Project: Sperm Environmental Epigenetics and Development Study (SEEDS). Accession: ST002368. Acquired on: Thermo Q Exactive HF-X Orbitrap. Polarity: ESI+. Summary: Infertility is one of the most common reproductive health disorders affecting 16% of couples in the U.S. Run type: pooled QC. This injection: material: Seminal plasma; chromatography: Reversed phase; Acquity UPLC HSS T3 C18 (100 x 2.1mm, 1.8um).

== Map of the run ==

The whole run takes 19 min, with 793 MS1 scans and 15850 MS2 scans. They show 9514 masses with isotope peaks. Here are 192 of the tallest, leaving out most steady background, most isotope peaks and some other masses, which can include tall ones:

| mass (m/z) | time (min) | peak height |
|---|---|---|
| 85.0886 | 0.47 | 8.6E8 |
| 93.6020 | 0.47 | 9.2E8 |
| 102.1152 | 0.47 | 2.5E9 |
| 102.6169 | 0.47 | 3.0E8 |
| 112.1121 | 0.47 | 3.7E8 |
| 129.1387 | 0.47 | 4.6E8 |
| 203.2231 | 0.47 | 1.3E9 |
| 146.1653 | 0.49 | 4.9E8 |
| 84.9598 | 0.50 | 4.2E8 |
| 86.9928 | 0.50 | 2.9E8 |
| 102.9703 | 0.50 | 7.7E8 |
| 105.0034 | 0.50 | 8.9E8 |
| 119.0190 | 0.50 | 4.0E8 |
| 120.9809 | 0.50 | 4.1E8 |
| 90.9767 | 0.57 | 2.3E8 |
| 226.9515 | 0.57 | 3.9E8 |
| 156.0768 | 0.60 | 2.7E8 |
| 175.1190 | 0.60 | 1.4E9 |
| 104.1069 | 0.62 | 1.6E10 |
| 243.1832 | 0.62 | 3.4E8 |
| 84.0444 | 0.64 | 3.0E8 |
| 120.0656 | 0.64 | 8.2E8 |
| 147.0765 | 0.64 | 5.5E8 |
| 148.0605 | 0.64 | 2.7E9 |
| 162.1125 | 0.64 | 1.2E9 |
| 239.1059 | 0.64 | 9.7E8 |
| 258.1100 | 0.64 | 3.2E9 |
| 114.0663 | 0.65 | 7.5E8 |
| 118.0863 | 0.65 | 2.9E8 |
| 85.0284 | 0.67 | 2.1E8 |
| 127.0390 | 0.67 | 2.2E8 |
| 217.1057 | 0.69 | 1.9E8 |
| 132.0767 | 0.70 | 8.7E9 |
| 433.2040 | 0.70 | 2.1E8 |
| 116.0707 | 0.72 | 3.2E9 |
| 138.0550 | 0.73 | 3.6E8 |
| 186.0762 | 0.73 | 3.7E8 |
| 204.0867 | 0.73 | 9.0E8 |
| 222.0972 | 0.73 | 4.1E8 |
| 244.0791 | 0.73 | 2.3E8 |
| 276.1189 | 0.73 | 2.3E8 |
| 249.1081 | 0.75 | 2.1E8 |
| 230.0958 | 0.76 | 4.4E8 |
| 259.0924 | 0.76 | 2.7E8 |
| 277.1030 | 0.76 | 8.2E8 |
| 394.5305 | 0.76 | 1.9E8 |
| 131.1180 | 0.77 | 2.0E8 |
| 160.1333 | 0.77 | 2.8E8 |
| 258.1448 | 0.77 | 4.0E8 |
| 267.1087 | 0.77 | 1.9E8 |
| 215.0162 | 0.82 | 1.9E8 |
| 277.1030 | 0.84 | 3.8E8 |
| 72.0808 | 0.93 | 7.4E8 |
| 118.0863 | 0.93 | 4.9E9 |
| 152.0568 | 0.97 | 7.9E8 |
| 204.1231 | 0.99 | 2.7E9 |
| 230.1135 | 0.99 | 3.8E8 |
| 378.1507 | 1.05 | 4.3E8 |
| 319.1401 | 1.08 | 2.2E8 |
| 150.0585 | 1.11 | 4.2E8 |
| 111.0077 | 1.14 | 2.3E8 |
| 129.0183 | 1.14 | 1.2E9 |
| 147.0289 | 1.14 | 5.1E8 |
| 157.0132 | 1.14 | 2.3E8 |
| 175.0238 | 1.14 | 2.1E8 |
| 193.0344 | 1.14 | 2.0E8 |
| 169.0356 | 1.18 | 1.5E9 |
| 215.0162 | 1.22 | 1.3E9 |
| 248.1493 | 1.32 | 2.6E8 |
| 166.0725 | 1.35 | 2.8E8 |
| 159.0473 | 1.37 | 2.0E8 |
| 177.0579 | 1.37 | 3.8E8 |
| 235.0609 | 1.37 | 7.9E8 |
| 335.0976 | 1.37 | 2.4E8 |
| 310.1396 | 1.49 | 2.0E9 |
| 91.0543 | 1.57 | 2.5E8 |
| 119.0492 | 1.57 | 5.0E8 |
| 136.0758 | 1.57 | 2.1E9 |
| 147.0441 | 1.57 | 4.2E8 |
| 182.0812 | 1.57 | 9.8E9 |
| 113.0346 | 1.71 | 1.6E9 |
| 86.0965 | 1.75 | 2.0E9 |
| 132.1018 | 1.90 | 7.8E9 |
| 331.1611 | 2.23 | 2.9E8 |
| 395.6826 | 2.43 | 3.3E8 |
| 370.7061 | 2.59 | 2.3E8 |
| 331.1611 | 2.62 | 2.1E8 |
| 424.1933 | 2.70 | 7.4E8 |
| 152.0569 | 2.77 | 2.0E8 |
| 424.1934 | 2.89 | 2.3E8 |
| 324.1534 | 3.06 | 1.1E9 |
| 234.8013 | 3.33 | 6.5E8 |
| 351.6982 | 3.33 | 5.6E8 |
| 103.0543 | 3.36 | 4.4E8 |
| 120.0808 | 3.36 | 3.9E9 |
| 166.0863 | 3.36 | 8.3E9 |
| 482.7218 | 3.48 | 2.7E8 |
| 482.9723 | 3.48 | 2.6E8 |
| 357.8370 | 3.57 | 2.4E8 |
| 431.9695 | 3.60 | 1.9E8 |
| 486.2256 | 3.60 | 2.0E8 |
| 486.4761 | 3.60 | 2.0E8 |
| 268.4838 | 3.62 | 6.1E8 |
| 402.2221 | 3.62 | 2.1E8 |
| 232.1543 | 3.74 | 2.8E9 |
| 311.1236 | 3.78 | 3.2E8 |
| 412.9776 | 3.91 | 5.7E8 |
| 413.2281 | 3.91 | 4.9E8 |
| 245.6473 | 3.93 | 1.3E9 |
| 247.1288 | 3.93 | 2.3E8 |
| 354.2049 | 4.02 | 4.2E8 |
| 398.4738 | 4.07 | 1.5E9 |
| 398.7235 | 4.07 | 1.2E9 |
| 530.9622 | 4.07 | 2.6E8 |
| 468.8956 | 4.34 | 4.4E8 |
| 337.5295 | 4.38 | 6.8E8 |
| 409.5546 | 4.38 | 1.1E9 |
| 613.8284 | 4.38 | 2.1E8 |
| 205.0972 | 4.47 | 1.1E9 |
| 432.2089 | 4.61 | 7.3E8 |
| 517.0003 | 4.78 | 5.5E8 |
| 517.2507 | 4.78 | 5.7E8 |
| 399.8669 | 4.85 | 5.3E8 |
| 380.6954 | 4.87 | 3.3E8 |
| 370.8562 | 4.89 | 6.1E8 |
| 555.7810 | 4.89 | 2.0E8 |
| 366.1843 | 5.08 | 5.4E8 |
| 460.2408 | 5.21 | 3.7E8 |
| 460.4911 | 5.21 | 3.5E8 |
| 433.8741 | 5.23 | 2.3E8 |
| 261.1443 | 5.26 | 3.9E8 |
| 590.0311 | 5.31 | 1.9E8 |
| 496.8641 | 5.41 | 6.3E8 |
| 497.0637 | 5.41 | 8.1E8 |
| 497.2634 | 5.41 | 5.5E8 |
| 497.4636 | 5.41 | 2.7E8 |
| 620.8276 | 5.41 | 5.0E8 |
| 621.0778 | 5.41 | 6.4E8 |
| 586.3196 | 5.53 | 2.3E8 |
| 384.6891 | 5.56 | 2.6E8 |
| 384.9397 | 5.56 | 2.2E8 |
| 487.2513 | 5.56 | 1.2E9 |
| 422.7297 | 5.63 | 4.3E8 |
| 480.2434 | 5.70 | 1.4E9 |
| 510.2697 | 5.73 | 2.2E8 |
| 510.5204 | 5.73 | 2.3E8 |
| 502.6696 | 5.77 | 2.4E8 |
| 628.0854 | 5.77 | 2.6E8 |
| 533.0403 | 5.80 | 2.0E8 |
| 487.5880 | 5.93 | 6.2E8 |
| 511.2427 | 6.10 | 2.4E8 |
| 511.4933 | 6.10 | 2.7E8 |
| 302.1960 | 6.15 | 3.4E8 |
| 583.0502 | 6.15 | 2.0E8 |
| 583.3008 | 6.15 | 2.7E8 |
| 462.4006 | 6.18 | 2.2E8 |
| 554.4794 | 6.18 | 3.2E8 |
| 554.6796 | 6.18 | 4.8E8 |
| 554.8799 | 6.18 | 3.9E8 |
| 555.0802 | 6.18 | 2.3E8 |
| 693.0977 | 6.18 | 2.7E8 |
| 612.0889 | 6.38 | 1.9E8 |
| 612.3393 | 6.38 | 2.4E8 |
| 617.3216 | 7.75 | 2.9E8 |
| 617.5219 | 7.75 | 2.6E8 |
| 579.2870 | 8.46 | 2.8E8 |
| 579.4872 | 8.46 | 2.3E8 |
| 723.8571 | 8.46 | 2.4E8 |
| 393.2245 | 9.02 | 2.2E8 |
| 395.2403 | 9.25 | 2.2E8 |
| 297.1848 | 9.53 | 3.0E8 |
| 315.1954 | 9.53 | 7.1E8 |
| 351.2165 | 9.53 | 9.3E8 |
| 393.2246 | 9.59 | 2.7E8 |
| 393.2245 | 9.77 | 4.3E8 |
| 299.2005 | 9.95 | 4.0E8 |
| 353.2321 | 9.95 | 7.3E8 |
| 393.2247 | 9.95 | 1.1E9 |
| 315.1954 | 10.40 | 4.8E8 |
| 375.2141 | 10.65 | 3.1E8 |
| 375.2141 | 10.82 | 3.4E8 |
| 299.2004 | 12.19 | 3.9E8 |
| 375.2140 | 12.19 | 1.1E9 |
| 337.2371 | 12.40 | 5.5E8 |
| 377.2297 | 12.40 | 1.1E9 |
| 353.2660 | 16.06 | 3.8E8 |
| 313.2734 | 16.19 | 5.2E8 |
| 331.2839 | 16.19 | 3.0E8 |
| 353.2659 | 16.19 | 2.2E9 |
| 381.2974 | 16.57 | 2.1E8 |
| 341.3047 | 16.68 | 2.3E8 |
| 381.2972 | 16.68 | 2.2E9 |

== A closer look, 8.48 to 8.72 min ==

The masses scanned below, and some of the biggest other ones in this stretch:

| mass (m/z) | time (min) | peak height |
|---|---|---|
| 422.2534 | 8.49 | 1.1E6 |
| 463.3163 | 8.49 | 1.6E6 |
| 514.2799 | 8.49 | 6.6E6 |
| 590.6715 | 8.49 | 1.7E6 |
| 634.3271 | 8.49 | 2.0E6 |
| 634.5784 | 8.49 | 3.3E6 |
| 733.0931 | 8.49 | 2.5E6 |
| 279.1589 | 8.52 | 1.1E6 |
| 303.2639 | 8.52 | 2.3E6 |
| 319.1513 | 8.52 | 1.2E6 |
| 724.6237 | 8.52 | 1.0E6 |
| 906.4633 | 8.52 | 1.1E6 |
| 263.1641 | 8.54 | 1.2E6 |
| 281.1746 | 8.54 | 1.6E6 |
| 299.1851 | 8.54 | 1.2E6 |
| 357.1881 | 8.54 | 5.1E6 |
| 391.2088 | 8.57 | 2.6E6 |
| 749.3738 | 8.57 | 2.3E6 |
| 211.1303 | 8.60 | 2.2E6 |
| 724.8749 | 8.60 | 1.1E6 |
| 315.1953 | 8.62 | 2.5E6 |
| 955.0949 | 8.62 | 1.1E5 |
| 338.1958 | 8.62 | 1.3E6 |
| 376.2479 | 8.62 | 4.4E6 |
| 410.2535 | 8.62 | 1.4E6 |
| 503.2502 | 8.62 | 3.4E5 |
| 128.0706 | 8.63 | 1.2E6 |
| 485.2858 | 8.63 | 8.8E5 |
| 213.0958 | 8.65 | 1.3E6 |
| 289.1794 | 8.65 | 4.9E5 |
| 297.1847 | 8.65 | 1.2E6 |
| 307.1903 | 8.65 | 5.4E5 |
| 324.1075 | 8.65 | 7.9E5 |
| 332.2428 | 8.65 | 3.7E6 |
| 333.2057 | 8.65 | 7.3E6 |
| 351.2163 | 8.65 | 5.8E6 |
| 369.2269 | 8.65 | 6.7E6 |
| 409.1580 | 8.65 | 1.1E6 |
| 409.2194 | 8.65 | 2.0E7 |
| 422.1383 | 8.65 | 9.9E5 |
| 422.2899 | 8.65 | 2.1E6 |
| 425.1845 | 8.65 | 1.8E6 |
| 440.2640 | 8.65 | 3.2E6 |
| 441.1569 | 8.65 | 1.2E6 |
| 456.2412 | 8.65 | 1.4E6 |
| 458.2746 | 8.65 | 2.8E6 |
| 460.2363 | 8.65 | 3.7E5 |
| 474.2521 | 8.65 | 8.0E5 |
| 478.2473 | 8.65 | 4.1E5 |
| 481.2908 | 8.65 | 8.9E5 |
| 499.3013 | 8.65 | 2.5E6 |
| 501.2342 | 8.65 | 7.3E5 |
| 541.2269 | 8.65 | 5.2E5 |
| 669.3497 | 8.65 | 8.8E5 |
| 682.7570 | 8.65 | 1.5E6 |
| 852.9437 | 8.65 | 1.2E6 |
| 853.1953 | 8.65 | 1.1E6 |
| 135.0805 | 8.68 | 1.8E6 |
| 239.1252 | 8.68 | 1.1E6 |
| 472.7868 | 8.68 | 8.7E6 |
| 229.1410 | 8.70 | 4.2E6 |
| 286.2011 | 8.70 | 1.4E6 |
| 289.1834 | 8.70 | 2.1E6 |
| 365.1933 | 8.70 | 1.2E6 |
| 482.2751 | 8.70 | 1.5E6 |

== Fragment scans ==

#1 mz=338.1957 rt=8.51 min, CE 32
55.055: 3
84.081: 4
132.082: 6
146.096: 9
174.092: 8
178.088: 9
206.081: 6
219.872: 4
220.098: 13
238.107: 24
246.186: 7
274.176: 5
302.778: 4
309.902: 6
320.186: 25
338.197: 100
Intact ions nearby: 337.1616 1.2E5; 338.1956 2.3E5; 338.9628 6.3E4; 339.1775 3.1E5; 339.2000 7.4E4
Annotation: Composition C18H28NO5+; not identified further. Confidence 0.94.
Annotated peaks: 338.197 C18H28NO5+ precursor; 320.186 C18H26NO4+ (H2O lost); 246.186 C16H24NO+ (C2H4O4 lost); 238.107 C12H16NO4+; 206.081 C11H12NO3+; 174.092 C11H12NO+; 146.096 C10H12N+; 84.081 C5H10N+; 55.055 C4H7+

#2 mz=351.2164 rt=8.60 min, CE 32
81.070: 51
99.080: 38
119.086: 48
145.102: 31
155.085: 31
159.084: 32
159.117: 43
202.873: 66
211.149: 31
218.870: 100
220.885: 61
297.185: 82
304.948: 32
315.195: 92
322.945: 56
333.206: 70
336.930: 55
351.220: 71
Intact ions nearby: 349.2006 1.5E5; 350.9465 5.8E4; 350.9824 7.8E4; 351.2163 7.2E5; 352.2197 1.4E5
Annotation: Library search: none. Formula: undetermined. Neutral losses: H2O to 333.206, 2 H2O to 315.195, 3 H2O to 297.185. Low-mass fragments fit 159.117 C12H15+, 99.080 C6H11O+, 81.070 C6H9+.

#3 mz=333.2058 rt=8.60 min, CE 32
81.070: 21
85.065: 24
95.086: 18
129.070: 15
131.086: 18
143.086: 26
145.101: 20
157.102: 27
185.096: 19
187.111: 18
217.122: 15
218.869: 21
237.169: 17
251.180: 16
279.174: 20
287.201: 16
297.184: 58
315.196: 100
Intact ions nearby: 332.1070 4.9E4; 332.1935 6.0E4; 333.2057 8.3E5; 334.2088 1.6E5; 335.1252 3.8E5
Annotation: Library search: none. Formula: undetermined. Neutral losses: H2O to 315.196, CH2O2 to 287.201, 3 H2O to 279.174. Low-mass fragments fit 157.102 C12H13+, 145.101 C11H13+, 143.086 C11H11+, 131.086 C10H11+, 129.070 C10H9+, 95.086 C7H11+, 85.065 C5H9O+, 81.070 C6H9+.

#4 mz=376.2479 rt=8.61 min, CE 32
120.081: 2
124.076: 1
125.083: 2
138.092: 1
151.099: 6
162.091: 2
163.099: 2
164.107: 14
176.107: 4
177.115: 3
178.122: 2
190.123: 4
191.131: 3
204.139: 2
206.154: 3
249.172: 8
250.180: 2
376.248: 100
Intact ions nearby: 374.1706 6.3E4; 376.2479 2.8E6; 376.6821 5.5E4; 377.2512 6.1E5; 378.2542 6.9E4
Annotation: Composition C22H34NO4+; not identified further. Confidence 1.00.
Annotated peaks: 376.248 C22H34NO4+ precursor; 250.180 C15H24NO2+; 249.172 C15H23NO2+•; 206.154 C13H20NO+; 204.139 C13H18NO+; 191.131 C12H17NO+•; 190.123 C12H16NO+; 178.122 C11H16NO+; 176.107 C11H14NO+; 164.107 C10H14NO+; 163.099 C10H13NO+•; 162.091 C10H12NO+; 151.099 C9H13NO+•; 138.092 C8H12NO+; 124.076 C7H10NO+; 120.081 C8H10N+

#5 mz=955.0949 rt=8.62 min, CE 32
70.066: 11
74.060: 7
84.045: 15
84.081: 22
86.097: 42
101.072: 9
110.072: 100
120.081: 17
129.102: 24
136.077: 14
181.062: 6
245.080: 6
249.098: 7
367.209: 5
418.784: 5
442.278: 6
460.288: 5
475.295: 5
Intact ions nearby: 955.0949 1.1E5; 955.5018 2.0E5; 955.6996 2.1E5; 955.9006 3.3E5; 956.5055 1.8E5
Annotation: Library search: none. Formula: undetermined. Low-mass fragments fit 129.102 C6H13N2O+, 120.081 C8H10N+, 110.072 C5H8N3+, 101.072 C4H9N2O+, 86.097 C5H12N+, 84.081 C5H10N+, 84.045 C4H6NO+, 74.060 C3H8NO+, 70.066 C4H8N+. Often a marker: 120.081 (phenylalanine immonium), 110.072 (histidine immonium), 86.097 (leucine or isoleucine immonium); isomers are possible. The spectrum may be mixed.

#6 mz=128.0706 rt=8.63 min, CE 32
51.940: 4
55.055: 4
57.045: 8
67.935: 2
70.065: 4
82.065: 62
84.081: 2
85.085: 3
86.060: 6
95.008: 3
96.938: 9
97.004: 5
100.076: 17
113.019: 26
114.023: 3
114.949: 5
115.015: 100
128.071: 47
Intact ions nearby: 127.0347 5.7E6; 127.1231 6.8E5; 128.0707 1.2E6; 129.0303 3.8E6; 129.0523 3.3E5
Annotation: Composition C6H10NO2+; not identified further.

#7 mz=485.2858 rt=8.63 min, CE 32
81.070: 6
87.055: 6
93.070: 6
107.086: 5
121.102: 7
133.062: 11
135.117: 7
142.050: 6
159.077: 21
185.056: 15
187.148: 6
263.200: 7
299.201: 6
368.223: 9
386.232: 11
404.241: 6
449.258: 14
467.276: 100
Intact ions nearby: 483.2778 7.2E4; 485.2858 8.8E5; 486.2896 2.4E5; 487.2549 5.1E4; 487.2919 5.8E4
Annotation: Likely formula C24H40N2O8 ([M+H]+, ion C24H41N2O8+). Confidence 0.76.
Annotated peaks: 467.276 C24H39N2O7+ (H2O lost); 386.232 C23H32NO4+; 368.223 C23H30NO3+; 263.200 C17H27O2+; 187.148 C14H19+; 185.056 C7H9N2O4+; 159.077 C6H11N2O3+; 142.050 C6H8NO3+; 135.117 C10H15+; 133.062 C4H9N2O3+; 121.102 C9H13+; 107.086 C8H11+; 93.070 C7H9+; 87.055 C3H7N2O+; 81.070 C6H9+

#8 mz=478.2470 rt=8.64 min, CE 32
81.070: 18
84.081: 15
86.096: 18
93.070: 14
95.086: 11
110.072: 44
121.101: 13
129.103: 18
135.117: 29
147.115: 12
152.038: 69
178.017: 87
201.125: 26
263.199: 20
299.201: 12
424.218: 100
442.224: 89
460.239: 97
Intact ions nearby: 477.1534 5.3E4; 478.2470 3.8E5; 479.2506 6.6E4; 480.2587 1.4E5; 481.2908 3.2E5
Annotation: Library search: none. Formula: undetermined. Low-mass fragments fit 135.117 C10H15+, 129.103 C6H13N2O+, 121.101 C9H13+, 110.072 C5H8N3+, 95.086 C7H11+, 93.070 C7H9+, 86.096 C5H12N+, 84.081 C5H10N+, 81.070 C6H9+. Often a marker: 110.072 (histidine immonium), 86.096 (leucine or isoleucine immonium), 84.081 (lysine or pipecolate immonium); isomers are possible.

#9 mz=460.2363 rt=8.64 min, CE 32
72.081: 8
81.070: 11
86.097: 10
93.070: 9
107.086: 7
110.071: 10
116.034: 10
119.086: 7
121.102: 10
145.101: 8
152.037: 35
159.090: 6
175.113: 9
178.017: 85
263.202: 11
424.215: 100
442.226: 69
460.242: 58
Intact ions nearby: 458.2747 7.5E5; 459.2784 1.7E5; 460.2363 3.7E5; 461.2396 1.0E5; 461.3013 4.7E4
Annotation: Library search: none. Candidate ion formulas, none certain: C25H35ClN3O3+, score 0.36. Neutral losses: H2O to 442.226, 2 H2O to 424.215. Low-mass fragments fit 145.101 C11H13+, 121.102 C9H13+, 119.086 C9H11+, 116.034 C4H6NO3+, 110.071 C5H8N3+, 107.086 C8H11+, 93.070 C7H9+, 86.097 C5H12N+, 81.070 C6H9+, 72.081 C4H10N+.

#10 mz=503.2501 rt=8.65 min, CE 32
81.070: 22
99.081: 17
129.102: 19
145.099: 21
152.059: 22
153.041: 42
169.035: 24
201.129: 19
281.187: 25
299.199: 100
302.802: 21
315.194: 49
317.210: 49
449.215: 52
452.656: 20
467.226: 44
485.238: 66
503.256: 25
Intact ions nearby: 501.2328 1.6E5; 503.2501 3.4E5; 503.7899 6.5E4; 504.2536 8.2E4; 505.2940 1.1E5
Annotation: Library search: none. Formula: undetermined. Low-mass fragments fit 129.102 C6H13N2O+, 99.081 C6H11O+, 81.070 C6H9+.

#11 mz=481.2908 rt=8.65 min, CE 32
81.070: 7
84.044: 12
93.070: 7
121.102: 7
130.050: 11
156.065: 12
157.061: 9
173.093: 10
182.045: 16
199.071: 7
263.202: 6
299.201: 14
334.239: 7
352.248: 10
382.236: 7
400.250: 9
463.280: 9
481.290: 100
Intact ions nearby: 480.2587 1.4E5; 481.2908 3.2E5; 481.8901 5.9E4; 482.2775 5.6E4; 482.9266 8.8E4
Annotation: Tentative composition C25H41N2O7+. Confidence 0.76.
Annotated peaks: 481.290 C25H41N2O7+ precursor; 463.280 C25H39N2O6+ (H2O lost); 400.250 C24H34NO4+; 382.236 C21H34O6+•; 352.248 C20H34NO4+; 334.239 C20H32NO3+; 299.201 C20H27O2+; 199.071 C8H11N2O4+; 182.045 C8H8NO4+; 173.093 C7H13N2O3+; 157.061 C6H9N2O3+; 156.065 C7H10NO3+; 130.050 C5H8NO3+; 121.102 C9H13+; 93.070 C7H9+; 84.044 C4H6NO+; 81.070 C6H9+

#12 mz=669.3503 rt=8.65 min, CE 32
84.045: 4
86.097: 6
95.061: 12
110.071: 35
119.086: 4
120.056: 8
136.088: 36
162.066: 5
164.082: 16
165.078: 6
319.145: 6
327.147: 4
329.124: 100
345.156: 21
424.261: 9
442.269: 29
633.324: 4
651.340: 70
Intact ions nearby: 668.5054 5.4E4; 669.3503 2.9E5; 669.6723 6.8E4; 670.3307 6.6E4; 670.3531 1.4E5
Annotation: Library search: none. Candidate ion formulas, none certain: C35H49N4O9+, score 0.18. Neutral losses: H2O to 651.340. Low-mass fragments fit 120.056 C6H6N3+, 110.071 C5H8N3+, 95.061 C5H7N2+, 86.097 C5H12N+. Often a marker: 110.071 (histidine immonium); isomers are possible.

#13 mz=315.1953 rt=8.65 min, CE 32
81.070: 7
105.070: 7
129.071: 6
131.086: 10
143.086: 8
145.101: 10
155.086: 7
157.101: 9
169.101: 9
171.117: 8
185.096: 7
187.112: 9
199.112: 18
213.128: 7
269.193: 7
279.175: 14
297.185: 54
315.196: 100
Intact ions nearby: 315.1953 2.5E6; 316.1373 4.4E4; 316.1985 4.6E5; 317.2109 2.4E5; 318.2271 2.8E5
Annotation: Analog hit: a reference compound | CCCCC=CC=CC1=C(C=CCCCCC(=O)O)CCC1=O | [M+H]+ | delta -2.0157 | -H2. Formula C20H26O3, [M+H]+. Suggests two fewer hydrogens (one more ring or double bond). Treat the relationship as a lead only.
Annotated peaks: 315.196 C20H27O3+ precursor; 297.185 C20H25O2+ (H2O lost); 279.175 C20H23O+ (2 H2O lost); 213.128 C15H17O+; 199.112 C14H15O+; 187.112 C13H15O+; 185.096 C13H13O+; 171.117 C13H15+; 169.101 C13H13+; 157.101 C12H13+; 155.086 C12H11+; 145.101 C11H13+; 143.086 C11H11+; 131.086 C10H11+; 129.071 C10H9+; 105.070 C8H9+; 81.070 C6H9+

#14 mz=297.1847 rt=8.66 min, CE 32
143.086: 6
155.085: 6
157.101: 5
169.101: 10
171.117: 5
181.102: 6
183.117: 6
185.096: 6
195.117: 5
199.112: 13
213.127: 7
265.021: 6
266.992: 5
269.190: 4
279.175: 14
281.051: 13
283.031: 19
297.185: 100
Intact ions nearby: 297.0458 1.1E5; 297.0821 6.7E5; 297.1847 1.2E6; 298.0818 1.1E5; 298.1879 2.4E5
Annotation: Composition C20H25O2+; not identified further. Confidence 1.00.
Annotated peaks: 297.185 C20H25O2+ precursor; 279.175 C20H23O+ (H2O lost); 269.190 C19H25O+ (CO lost); 213.127 C15H17O+ (C5H8O lost); 199.112 C14H15O+ (C6H10O lost); 195.117 C15H15+; 185.096 C13H13O+; 183.117 C14H15+; 181.102 C14H13+; 171.117 C13H15+; 169.101 C13H13+; 157.101 C12H13+; 155.085 C12H11+; 143.086 C11H11+

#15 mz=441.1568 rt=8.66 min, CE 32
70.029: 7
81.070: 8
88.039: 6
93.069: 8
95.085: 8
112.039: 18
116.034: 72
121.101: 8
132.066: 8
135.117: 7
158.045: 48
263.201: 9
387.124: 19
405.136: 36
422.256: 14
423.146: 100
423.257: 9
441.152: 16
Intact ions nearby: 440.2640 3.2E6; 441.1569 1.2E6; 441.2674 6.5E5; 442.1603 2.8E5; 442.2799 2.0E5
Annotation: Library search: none. Candidate ion formulas, none certain: C24H26ClN2O4+, score 0.36; C25H21N4O4+, score 0.11. Neutral losses: H2O to 423.146, 2 H2O to 405.136. Low-mass fragments fit 158.045 C6H8NO4+, 135.117 C10H15+, 132.066 C5H10NO3+, 121.101 C9H13+, 116.034 C4H6NO3+, 112.039 C5H6NO2+, 93.069 C7H9+, 88.039 C3H6NO2+, 81.070 C6H9+, 70.029 C3H4NO+.

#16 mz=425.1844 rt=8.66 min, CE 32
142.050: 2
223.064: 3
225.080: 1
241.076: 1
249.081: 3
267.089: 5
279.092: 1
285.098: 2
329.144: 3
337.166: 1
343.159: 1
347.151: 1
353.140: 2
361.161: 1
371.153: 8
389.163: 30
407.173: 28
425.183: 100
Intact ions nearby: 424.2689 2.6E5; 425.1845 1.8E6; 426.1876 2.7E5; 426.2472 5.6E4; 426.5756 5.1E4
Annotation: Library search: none. Formula: undetermined. Neutral losses: H2O to 407.173, 2 H2O to 389.163, 3 H2O to 371.153. Low-mass fragments fit 142.050 C6H8NO3+.

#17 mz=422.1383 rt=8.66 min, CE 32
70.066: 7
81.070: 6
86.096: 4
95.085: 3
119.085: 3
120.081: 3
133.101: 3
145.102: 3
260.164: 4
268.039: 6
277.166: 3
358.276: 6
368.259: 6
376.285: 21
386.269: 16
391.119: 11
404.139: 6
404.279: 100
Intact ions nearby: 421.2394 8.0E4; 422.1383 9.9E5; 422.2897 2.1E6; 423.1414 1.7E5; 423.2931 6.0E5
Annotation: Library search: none. Formula: undetermined. Low-mass fragments fit 81.070 C6H9+, 70.066 C4H8N+. The spectrum may be mixed.

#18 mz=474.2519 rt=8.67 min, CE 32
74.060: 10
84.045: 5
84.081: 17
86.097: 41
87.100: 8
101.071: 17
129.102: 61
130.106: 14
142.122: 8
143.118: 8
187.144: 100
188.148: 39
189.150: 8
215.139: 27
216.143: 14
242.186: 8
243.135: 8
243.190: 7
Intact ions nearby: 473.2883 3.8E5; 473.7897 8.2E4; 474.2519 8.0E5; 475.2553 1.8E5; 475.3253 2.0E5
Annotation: Composition C23H40NO7S+; not identified further. A better scan would help confirm this. Much of the strong signal is not assigned to this ion.

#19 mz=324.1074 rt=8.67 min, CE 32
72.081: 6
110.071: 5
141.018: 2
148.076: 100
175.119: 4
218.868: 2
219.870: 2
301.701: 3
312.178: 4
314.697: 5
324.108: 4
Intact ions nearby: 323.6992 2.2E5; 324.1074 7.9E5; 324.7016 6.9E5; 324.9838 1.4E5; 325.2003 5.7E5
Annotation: Likely formula C15H17NO7 ([M+H]+, ion C15H18NO7+). Confidence 0.83. The spectrum may be mixed.
Annotated peaks: 324.108 C15H18NO7+ precursor; 148.076 C9H10NO+; 72.081 C4H10N+

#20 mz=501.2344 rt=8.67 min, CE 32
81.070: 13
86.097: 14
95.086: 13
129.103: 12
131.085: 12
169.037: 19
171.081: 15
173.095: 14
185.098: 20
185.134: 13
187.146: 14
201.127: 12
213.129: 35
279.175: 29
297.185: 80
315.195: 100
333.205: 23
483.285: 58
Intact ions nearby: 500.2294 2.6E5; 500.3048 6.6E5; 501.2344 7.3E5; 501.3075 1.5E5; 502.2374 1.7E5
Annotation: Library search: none. Formula: undetermined. Low-mass fragments fit 129.103 C6H13N2O+, 95.086 C7H11+, 86.097 C5H12N+, 81.070 C6H9+.

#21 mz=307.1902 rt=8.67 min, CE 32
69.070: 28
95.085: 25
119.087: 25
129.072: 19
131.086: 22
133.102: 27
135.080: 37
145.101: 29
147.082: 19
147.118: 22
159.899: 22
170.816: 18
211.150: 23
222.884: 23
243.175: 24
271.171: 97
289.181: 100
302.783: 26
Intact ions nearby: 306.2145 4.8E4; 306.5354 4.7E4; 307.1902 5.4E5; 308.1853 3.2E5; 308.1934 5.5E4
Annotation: Tentative composition C18H27O4+.

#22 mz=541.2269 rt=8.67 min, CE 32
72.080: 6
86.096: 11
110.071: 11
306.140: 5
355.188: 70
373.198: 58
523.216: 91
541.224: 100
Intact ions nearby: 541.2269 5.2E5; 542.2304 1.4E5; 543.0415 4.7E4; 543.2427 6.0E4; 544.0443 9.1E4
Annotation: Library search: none. Candidate ion formulas, none certain: C25H32F3N4O6+, score 0.19; C25H34N4NaO8+, score 0.10. Neutral losses: H2O to 523.216. Low-mass fragments fit 110.071 C5H8N3+, 86.096 C5H12N+.

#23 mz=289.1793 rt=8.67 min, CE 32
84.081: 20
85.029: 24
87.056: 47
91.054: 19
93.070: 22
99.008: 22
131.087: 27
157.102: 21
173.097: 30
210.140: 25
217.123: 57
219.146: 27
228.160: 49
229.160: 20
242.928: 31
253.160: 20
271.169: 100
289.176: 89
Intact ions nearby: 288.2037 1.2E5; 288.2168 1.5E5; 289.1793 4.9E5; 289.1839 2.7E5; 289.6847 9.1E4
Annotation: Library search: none. Formula: undetermined. Neutral losses: H2O to 271.169, 2 H2O to 253.160. Low-mass fragments fit 157.102 C12H13+, 99.008 C4H3O3+, 93.070 C7H9+, 91.054 C7H7+, 87.056 C3H7N2O+, 85.029 C4H5O2+, 84.081 C5H10N+. Often a marker: 91.054 (benzyl or tropylium), 84.081 (lysine or pipecolate immonium); isomers are possible.

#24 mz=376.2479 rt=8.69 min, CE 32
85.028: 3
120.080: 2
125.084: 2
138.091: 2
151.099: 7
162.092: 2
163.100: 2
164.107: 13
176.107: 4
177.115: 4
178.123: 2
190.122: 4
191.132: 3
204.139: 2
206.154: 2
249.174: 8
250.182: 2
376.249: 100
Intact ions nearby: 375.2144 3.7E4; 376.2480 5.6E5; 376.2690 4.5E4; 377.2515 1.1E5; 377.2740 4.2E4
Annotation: Likely formula C22H33NO4 ([M+H]+, ion C22H34NO4+). Confidence 0.75.
Annotated peaks: 376.249 C22H34NO4+ precursor; 206.154 C13H20NO+; 204.139 C13H18NO+; 191.132 C12H17NO+•; 178.123 C11H16NO+; 176.107 C11H14NO+; 164.107 C10H14NO+; 163.100 C10H13NO+•; 162.092 C10H12NO+; 151.099 C9H13NO+•; 138.091 C8H12NO+; 120.080 C8H10N+; 85.028 C4H5O2+

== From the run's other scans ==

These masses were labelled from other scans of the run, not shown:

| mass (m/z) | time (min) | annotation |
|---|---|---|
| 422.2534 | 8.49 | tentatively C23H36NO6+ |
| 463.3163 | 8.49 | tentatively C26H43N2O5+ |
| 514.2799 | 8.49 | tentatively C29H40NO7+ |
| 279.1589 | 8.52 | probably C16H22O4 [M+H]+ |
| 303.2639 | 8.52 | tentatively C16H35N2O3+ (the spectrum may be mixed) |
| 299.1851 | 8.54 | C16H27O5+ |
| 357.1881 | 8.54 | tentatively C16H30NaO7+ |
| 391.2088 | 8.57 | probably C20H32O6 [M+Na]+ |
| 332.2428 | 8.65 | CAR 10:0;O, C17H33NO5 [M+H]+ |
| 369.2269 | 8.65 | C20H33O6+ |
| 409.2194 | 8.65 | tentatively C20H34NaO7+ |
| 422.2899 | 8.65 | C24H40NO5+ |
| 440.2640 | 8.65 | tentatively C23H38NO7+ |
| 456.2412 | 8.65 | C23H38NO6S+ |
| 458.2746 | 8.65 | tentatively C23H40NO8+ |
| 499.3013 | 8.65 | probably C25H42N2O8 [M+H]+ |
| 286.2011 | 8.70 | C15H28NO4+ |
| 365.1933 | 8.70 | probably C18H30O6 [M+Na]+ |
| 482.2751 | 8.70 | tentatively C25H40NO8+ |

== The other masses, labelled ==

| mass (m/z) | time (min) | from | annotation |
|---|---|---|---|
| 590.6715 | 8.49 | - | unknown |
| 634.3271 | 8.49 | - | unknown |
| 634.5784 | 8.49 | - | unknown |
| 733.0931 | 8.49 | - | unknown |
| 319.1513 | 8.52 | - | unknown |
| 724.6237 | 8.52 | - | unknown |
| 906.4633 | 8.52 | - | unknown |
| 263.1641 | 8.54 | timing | probably [M+H-2H2O]+ of the molecule that gives 299.1851 (C16H26O5) |
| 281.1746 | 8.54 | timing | probably [M+H-H2O]+ of the molecule that gives 299.1851 (C16H26O5) |
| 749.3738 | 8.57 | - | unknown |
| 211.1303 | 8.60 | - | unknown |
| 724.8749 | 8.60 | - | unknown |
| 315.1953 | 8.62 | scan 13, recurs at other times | probably C20H26O3 [M+H]+ (perhaps background, or a peak's tail) |
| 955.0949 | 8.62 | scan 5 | unknown |
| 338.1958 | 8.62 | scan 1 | C18H28NO5+ |
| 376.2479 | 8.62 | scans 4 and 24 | probably C22H33NO4 [M+H]+ |
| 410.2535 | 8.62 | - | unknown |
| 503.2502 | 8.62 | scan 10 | unknown |
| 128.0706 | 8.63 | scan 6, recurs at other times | probably C6H10NO2+ (perhaps background, or a peak's tail) |
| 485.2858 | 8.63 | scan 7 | probably C24H40N2O8 [M+H]+ |
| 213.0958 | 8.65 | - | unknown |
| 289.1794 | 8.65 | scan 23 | unknown |
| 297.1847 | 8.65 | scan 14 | C20H25O2+ |
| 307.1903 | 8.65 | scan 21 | tentatively C18H27O4+ |
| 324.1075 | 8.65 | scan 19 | probably C15H17NO7 [M+H]+ (the spectrum may be mixed) |
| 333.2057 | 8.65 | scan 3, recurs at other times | unknown (perhaps background, or a peak's tail) |
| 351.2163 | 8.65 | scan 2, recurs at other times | unknown (perhaps background, or a peak's tail) |
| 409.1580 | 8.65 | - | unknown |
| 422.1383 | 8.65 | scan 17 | unknown |
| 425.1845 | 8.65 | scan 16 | unknown |
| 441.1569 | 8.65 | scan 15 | unknown |
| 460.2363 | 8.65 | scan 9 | unknown |
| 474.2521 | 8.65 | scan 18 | probably C23H40NO7S+ (the spectrum may be mixed) |
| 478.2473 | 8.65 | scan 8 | unknown |
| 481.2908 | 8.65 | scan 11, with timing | probably [M+H-H2O]+ of the molecule that gives 499.3013 (C25H42N2O8) |
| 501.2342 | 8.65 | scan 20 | unknown |
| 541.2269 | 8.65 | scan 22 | unknown |
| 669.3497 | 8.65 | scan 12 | unknown |
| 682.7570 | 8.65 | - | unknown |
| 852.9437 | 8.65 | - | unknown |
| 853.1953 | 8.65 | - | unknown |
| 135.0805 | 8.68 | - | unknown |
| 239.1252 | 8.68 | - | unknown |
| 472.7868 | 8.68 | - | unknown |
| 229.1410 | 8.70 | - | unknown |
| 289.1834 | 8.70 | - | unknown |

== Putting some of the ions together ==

- At 8.54 min, 3 masses probably come from one molecule, C16H26O5: 299.1851 [M+H]+, 281.1746 [M+H-H2O]+ and 263.1641 [M+H-2H2O]+.
- At 8.65 min, 2 masses probably come from one molecule, C25H42N2O8: 499.3013 [M+H]+ and 481.2908 [M+H-H2O]+.